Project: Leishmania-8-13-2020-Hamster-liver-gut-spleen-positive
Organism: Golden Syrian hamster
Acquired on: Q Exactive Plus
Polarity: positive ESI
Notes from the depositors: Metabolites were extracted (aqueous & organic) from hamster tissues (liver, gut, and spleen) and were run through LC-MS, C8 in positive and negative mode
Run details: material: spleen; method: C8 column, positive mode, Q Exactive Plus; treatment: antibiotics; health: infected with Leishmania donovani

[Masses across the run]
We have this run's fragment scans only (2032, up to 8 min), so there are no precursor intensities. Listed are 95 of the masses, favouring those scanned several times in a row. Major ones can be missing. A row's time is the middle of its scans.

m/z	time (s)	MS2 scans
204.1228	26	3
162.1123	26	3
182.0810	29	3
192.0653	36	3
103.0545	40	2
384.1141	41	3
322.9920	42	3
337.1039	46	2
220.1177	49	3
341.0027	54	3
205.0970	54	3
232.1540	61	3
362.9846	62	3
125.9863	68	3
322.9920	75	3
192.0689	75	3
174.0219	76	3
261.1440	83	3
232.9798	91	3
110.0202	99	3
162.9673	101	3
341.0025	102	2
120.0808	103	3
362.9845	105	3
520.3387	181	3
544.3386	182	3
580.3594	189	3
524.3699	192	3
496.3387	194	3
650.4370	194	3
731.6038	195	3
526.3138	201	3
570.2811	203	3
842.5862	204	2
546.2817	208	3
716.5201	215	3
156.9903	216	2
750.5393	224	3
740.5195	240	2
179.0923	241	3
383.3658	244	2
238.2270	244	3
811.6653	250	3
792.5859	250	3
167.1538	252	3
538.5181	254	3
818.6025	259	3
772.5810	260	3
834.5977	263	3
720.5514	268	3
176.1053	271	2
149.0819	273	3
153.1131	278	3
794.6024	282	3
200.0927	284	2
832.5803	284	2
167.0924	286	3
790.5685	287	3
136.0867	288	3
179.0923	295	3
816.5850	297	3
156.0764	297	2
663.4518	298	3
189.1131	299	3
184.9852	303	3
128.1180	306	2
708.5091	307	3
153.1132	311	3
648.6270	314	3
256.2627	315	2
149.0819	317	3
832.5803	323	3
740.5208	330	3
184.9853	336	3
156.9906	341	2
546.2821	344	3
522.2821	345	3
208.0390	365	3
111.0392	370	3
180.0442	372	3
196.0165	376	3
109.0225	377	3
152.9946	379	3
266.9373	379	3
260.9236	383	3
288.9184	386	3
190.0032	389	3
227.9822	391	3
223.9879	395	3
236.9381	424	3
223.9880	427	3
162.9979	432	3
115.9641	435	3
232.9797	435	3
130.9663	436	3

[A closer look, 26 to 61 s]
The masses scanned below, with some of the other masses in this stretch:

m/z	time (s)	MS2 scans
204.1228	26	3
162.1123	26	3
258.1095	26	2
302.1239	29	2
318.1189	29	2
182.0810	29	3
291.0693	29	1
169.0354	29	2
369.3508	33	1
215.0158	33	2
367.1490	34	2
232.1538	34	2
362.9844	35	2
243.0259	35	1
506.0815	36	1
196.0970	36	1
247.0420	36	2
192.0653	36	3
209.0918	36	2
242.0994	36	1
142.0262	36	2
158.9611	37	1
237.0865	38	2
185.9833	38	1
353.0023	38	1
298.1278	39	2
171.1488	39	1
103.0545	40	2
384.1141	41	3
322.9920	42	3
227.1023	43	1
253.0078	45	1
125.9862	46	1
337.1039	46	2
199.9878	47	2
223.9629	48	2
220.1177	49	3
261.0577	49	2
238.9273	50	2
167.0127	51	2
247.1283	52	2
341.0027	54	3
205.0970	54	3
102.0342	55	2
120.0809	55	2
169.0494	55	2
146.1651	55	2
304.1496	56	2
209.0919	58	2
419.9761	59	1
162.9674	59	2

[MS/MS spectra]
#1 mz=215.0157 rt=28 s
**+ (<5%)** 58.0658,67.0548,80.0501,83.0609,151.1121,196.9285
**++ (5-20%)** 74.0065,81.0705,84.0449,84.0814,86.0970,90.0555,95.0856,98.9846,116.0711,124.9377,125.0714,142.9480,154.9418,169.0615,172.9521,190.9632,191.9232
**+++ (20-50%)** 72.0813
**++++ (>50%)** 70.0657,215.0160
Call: No confident match or formula.

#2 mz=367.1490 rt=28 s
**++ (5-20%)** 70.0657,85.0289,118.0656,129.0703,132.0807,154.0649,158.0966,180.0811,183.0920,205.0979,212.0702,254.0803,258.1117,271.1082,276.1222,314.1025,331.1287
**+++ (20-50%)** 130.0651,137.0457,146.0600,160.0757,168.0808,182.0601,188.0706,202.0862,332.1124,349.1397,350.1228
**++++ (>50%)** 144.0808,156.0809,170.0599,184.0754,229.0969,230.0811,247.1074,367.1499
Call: Formula C17H22N2O7, ion [M+H]+. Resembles 1-beta-D-Glucopyranosyl-L-tryptophan (NC(Cc1cn(C2OC(CO)C(O)C(O)C2O)c2ccccc12)C(=O)O) but not peak for peak; possibly an isomer. (Nucleosides, nucleotides, and analogues > Nucleoside and nucleotide analogues).
Peak assignments: 85.0289 C4H5O2+; 118.0656 C8H8N+; 129.0703 C10H9+; 130.0651 C9H8N+; 132.0807 C9H10N+; 144.0808 C10H10N+; 146.0600 C9H8NO+; 156.0809 C11H10N+; 158.0966 C11H12N+; 160.0757 C10H10NO+; 168.0808 C12H10N+ (loss of C5H13NO7); 170.0599 C11H8NO+ (loss of C6H15NO6); 180.0811 C13H10N+; 182.0601 C12H8NO+; 183.0920 C12H11N2+ (loss of C5H12O7); 184.0754 C12H10NO+ (loss of C5H13NO6); 188.0706 C11H10NO2+ (loss of C6H13NO5); 202.0862 C12H12NO2+ (loss of C5H11NO5); 229.0969 C13H13N2O2+ (loss of C4H10O5); 230.0811 C13H12NO3+ (loss of C4H11NO4); 258.1117 C12H18O6+•; 314.1025 C17H16NO5+ (loss of 2 H2O + NH3); 332.1124 C17H18NO6+ (loss of H2O + NH3); 367.1499 C17H23N2O7+ (precursor)

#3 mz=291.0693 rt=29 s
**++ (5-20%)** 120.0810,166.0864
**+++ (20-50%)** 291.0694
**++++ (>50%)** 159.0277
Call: [M+Na]+ of C10H12N4O5, probably Inosine, O=c1nc[nH]c2c1ncn2C1OC(CO)C(O)C1O. Likely class: Purine nucleosides.
Peak assignments: 120.0810 C8H10N+ (loss of C2H2N3NaO5); 159.0277 C5H4N4NaO+ (loss of C5H8O4); 166.0864 C9H12NO2+ (loss of CN3NaO3); 291.0694 C10H12N4NaO5+ (precursor)
Structure candidates for C10H12N4O5 [M+Na]+, most likely first: Inosine, O=c1nc[nH]c2c1ncn2C1OC(CO)C(O)C1O (0.84); something else (0.16)

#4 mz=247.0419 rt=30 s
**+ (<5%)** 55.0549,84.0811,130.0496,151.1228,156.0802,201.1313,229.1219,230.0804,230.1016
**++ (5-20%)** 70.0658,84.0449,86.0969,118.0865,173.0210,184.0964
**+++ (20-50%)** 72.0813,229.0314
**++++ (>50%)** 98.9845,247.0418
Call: Unknown.

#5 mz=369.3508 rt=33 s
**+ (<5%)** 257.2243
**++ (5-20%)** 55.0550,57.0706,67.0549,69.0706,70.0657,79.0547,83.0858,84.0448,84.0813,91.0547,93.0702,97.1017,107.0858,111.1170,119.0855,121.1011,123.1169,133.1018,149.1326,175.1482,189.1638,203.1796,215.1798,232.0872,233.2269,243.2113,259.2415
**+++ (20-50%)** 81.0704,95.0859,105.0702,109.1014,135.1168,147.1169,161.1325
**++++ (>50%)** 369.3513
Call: Small ions: 161.1325 C12H17+, 149.1326 C11H17+, 147.1169 C11H15+, 135.1168 C10H15+, 133.1018 C10H13+, 123.1169 C9H15+, 121.1011 C9H13+, 119.0855 C9H11+, 111.1170 C8H15+, 109.1014 C8H13+, 107.0858 C8H11+, 105.0702 C8H9+, 97.1017 C7H13+, 95.0859 C7H11+, 93.0702 C7H9+, 91.0547 C7H7+, 84.0813 C5H10N+, 84.0448 C4H6NO+, 83.0858 C6H11+, 81.0704 C6H9+, 79.0547 C6H7+, 70.0657 C4H8N+, 69.0706 C5H9+, 67.0549 C5H7+, 57.0706 C4H9+, 55.0550 C4H7+. Possible markers: 91.0547 (benzyl or tropylium), 84.0448 (glutamate or glutamine fragment), 70.0657 (proline immonium).

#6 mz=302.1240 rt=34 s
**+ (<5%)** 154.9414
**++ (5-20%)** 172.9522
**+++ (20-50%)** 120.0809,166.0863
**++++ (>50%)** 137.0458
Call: Formula candidates: C14H24NO2S2+ 0.24. Small ions: 120.0809 C8H10N+. Possible markers: 120.0809 (phenylalanine immonium).

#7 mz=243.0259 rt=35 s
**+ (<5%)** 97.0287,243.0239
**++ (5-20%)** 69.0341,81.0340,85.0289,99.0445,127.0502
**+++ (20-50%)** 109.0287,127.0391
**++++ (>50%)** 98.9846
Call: Tentatively Glucose 6-phosphate, O=P(O)(O)OCC1OC(O)C(O)C(O)C1O or a related isomer (C6H13O9P, [M+H-H2O]+). Likely class: Organooxygen compounds.
Peak assignments: 69.0341 C4H5O+ (loss of C2H7O7P); 81.0340 C5H5O+; 85.0289 C4H5O2+ (loss of C2H7O6P); 97.0287 C5H5O2+; 98.9846 H4O4P+ (loss of C6H8O4); 99.0445 C5H7O2+ (loss of CH5O6P); 109.0287 C6H5O2+; 127.0391 C6H7O3+
Structure candidates, most likely first: Glucose 6-phosphate, O=P(O)(O)OCC1OC(O)C(O)C(O)C1O as [M+H-H2O]+ (0.13); O=P1(O)OCC2OC(O)C(O)C(O)C2O1 as [M+H]+ (0.05); something else (0.82)

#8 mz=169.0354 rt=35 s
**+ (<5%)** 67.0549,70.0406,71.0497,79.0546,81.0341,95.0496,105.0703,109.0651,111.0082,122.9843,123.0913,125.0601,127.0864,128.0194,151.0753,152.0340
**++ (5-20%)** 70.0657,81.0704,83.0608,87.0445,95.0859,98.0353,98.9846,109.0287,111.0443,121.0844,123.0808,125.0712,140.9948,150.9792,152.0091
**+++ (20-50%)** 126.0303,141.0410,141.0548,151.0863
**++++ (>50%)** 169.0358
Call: Ion formula C5H5N4O3+; adduct and structure open.

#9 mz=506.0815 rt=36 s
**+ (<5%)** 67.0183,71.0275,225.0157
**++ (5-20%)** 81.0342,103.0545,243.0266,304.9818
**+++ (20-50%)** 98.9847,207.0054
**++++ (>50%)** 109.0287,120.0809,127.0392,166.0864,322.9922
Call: Small ions: 127.0392 C6H7O3+, 120.0809 C8H10N+, 109.0287 C6H5O2+, 103.0545 C8H7+, 81.0342 C5H5O+. Possible markers: 120.0809 (phenylalanine immonium).

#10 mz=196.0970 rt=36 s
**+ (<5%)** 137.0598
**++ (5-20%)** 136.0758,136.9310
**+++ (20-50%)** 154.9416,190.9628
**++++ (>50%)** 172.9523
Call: Ion formula probably C10H14NO3+. This scan alone may not settle the call. Some main peaks are unassigned, so the spectrum may be mixed.

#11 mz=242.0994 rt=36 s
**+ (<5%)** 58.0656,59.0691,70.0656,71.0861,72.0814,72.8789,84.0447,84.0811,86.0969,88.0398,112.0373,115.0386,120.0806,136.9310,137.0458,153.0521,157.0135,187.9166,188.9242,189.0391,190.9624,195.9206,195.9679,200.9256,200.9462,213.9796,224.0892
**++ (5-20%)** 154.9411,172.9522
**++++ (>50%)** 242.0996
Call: Ion formula C9H17NNaO5+; adduct and structure open.

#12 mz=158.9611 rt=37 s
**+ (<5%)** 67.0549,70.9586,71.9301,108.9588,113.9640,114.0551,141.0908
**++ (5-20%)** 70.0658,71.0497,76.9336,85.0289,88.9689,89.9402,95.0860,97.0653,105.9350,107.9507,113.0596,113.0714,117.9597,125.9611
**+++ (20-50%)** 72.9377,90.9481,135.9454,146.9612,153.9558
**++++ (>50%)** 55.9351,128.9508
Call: Likely inorganic or metal-containing ion.

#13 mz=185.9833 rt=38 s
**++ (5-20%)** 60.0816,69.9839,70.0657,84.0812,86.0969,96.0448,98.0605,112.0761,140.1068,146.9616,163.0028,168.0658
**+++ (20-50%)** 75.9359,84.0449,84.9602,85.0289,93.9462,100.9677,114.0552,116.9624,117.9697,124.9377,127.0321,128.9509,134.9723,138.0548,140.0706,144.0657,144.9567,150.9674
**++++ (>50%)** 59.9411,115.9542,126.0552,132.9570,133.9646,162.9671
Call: Likely inorganic or metal-containing ion.

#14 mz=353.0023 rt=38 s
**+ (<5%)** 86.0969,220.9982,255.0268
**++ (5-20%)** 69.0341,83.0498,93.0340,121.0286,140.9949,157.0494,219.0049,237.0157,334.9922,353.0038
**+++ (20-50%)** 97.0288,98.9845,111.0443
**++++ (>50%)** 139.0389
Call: Ion formula C7H15O12P2+; adduct and structure open. Likely class: Organooxygen compounds.
Peak assignments: 69.0341 C4H5O+; 83.0498 C5H7O+; 93.0340 C6H5O+; 97.0288 C5H5O2+; 98.9845 H4O4P+; 111.0443 C6H7O2+; 121.0286 C7H5O2+; 139.0389 C7H7O3+; 140.9949 C2H6O5P+; 157.0494 C7H9O4+; 220.9982 C3H11O7P2+ (loss of C4H4O5); 255.0268 C7H12O8P+ (loss of H3PO4); 334.9922 C7H13O11P2+ (loss of H2O); 353.0038 C7H15O12P2+ (precursor)

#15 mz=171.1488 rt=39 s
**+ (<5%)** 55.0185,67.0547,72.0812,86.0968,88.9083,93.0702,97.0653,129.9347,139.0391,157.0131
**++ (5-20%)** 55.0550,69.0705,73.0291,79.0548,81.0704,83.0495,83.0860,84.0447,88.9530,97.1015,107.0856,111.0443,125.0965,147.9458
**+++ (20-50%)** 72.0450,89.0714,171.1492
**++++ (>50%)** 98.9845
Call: Ion formula probably C9H19N2O+.
Peak assignments: 55.0185 C3H3O+ (loss of C6H16N2); 55.0550 C4H7+ (loss of C5H12N2O); 67.0547 C5H7+ (loss of C4H12N2O); 69.0705 C5H9+ (loss of C4H10N2O); 72.0450 C3H6NO+ (loss of C6H13N); 72.0812 C4H10N+ (loss of C5H9NO); 79.0548 C6H7+; 81.0704 C6H9+ (loss of C3H10N2O); 83.0495 C5H7O+ (loss of C4H12N2); 83.0860 C6H11+ (loss of C3H8N2O); 84.0447 C4H6NO+ (loss of C5H13N); 86.0968 C5H12N+ (loss of C4H7NO); 89.0714 C3H9N2O+ (loss of C6H10); 93.0702 C7H9+; 97.0653 C6H9O+ (loss of C3H10N2); 97.1015 C7H13+ (loss of C2H6N2O); 107.0856 C8H11+; 125.0965 C8H13O+ (loss of CH6N2); 171.1492 C9H19N2O+ (precursor)

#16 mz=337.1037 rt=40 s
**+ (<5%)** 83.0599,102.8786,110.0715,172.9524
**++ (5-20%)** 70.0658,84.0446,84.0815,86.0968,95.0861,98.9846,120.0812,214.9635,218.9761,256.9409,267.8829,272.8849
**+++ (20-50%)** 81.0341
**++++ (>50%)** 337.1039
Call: Small ions: 120.0812 C8H10N+, 110.0715 C5H8N3+, 95.0861 C7H11+, 86.0968 C5H12N+, 84.0815 C5H10N+, 84.0446 C4H6NO+, 83.0599 C4H7N2+, 81.0341 C5H5O+, 70.0658 C4H8N+. Possible markers: 120.0812 (phenylalanine immonium), 110.0715 (histidine immonium), 86.0968 (leucine or isoleucine immonium).

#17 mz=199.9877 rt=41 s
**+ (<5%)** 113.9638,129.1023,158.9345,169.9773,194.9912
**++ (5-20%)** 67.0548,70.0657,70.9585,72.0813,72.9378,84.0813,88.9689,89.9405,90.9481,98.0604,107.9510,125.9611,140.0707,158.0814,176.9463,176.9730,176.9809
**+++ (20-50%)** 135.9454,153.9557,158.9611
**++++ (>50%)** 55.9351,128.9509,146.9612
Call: Likely inorganic or metal-containing ion.

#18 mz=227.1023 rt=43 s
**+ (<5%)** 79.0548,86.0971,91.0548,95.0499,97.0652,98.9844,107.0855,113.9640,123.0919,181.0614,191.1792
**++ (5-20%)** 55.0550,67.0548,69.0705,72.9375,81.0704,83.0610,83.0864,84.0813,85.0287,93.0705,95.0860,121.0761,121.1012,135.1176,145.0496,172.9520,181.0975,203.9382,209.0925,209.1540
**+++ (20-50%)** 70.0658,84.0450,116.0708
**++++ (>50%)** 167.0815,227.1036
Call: Ion C10H15N2O4+, likely [M+H]+ of C10H14N2O4; structure open.
Peak assignments: 55.0550 C4H7+ (loss of C6H8N2O4); 67.0548 C5H7+ (loss of C5H8N2O4); 69.0705 C5H9+ (loss of C5H6N2O4); 70.0658 C4H8N+ (loss of C6H7NO4); 79.0548 C6H7+ (loss of C4H8N2O4); 81.0704 C6H9+ (loss of C4H6N2O4); 83.0610 C4H7N2+ (loss of C6H8O4); 83.0864 C6H11+ (loss of C4H4N2O4); 84.0450 C4H6NO+ (loss of C6H9NO3); 84.0813 C5H10N+ (loss of C5H5NO4); 85.0287 C4H5O2+ (loss of C6H10N2O2); 86.0971 C5H12N+ (loss of C5H3NO4); 91.0548 C7H7+ (loss of C3H8N2O4); 93.0705 C7H9+ (loss of C3H6N2O4); 95.0499 C6H7O+ (loss of C4H8N2O3); 95.0860 C7H11+ (loss of C3H4N2O4); 97.0652 C6H9O+ (loss of C4H6N2O3); 107.0855 C8H11+ (loss of C2H4N2O4); 116.0708 C5H10NO2+ (loss of C5H5NO2); 121.0761 C7H9N2+ (loss of C3H6O4); 121.1012 C9H13+ (loss of CH2N2O4); 123.0919 C7H11N2+ (loss of C3H4O4); 145.0496 C6H9O4+ (loss of C4H6N2); 167.0815 C8H11N2O2+ (loss of C2H4O2); 181.0614 C8H9N2O3+ (loss of C2H6O); 181.0975 C9H13N2O2+ (loss of CH2O2); 209.0925 C10H13N2O3+ (loss of H2O); 227.1036 C10H15N2O4+ (precursor)
Structure candidates, most likely first: Glu-Pro, NC(CCC(=O)O)C(=O)N1CCCC1C(=O)O as [M+H-H2O]+ (0.17); O=C(O)CCC(NCc1cc[nH]c1)C(=O)O as [M+H]+ (in silico) (0.05); something else (0.78)

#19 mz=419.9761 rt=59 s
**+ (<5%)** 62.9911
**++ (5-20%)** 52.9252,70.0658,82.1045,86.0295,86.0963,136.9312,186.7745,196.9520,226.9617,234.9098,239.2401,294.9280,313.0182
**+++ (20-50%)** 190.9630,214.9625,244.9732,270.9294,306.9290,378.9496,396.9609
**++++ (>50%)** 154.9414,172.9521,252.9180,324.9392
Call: Likely inorganic or metal-containing ion.

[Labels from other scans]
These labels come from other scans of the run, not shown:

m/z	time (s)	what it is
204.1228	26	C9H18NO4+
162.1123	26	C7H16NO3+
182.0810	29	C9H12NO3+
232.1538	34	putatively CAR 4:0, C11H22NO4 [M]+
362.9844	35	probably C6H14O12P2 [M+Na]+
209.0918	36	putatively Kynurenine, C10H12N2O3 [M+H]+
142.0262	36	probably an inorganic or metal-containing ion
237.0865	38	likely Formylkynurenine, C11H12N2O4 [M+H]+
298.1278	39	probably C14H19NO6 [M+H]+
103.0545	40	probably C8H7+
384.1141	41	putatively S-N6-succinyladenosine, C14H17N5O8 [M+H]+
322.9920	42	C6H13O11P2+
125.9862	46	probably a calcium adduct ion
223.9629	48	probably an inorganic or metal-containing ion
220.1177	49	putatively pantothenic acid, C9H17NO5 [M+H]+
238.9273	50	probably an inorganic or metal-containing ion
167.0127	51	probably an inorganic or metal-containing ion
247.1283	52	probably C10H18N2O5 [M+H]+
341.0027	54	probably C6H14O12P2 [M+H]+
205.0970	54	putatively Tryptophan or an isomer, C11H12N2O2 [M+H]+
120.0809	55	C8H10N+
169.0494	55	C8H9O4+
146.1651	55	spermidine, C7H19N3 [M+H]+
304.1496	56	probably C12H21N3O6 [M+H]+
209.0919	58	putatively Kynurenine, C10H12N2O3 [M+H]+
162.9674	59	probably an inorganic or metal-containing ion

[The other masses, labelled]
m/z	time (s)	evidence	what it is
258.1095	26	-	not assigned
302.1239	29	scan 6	not assigned
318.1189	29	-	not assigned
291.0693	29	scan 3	likely Inosine, C10H12N4O5 [M+Na]+
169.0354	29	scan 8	probably C5H5N4O3+
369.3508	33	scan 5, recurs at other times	not assigned (perhaps background, or a peak's tail)
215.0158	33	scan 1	not assigned
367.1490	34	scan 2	tentatively 1-beta-D-Glucopyranosyl-L-tryptophan or an isomer, C17H22N2O7 [M+H]+
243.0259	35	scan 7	tentatively Glucose 6-phosphate or an isomer, C6H13O9P [M+H-H2O]+
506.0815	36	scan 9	not assigned
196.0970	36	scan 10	tentatively C10H14NO3+ (the spectrum may be mixed)
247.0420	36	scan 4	not assigned
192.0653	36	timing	probably [M+H-NH3]+ of the molecule that gives 209.0918 (putatively Kynurenine)
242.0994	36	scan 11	probably C9H17NNaO5+
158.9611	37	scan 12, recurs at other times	probably an inorganic or metal-containing ion (perhaps background, or a peak's tail)
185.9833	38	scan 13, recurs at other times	probably an inorganic or metal-containing ion (perhaps background, or a peak's tail)
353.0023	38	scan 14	C7H15O12P2+
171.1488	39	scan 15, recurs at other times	tentatively C9H19N2O+ (perhaps background, or a peak's tail)
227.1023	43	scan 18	probably C10H14N2O4 [M+H]+
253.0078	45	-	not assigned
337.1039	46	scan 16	not assigned
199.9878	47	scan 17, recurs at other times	probably an inorganic or metal-containing ion (perhaps background, or a peak's tail)
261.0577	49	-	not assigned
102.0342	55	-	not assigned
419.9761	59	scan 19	probably an inorganic or metal-containing ion

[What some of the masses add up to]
- At 36 s, 2 masses probably come from one molecule, putatively Kynurenine (C10H12N2O3): 209.0918 [M+H]+ and 192.0653 [M+H-NH3]+.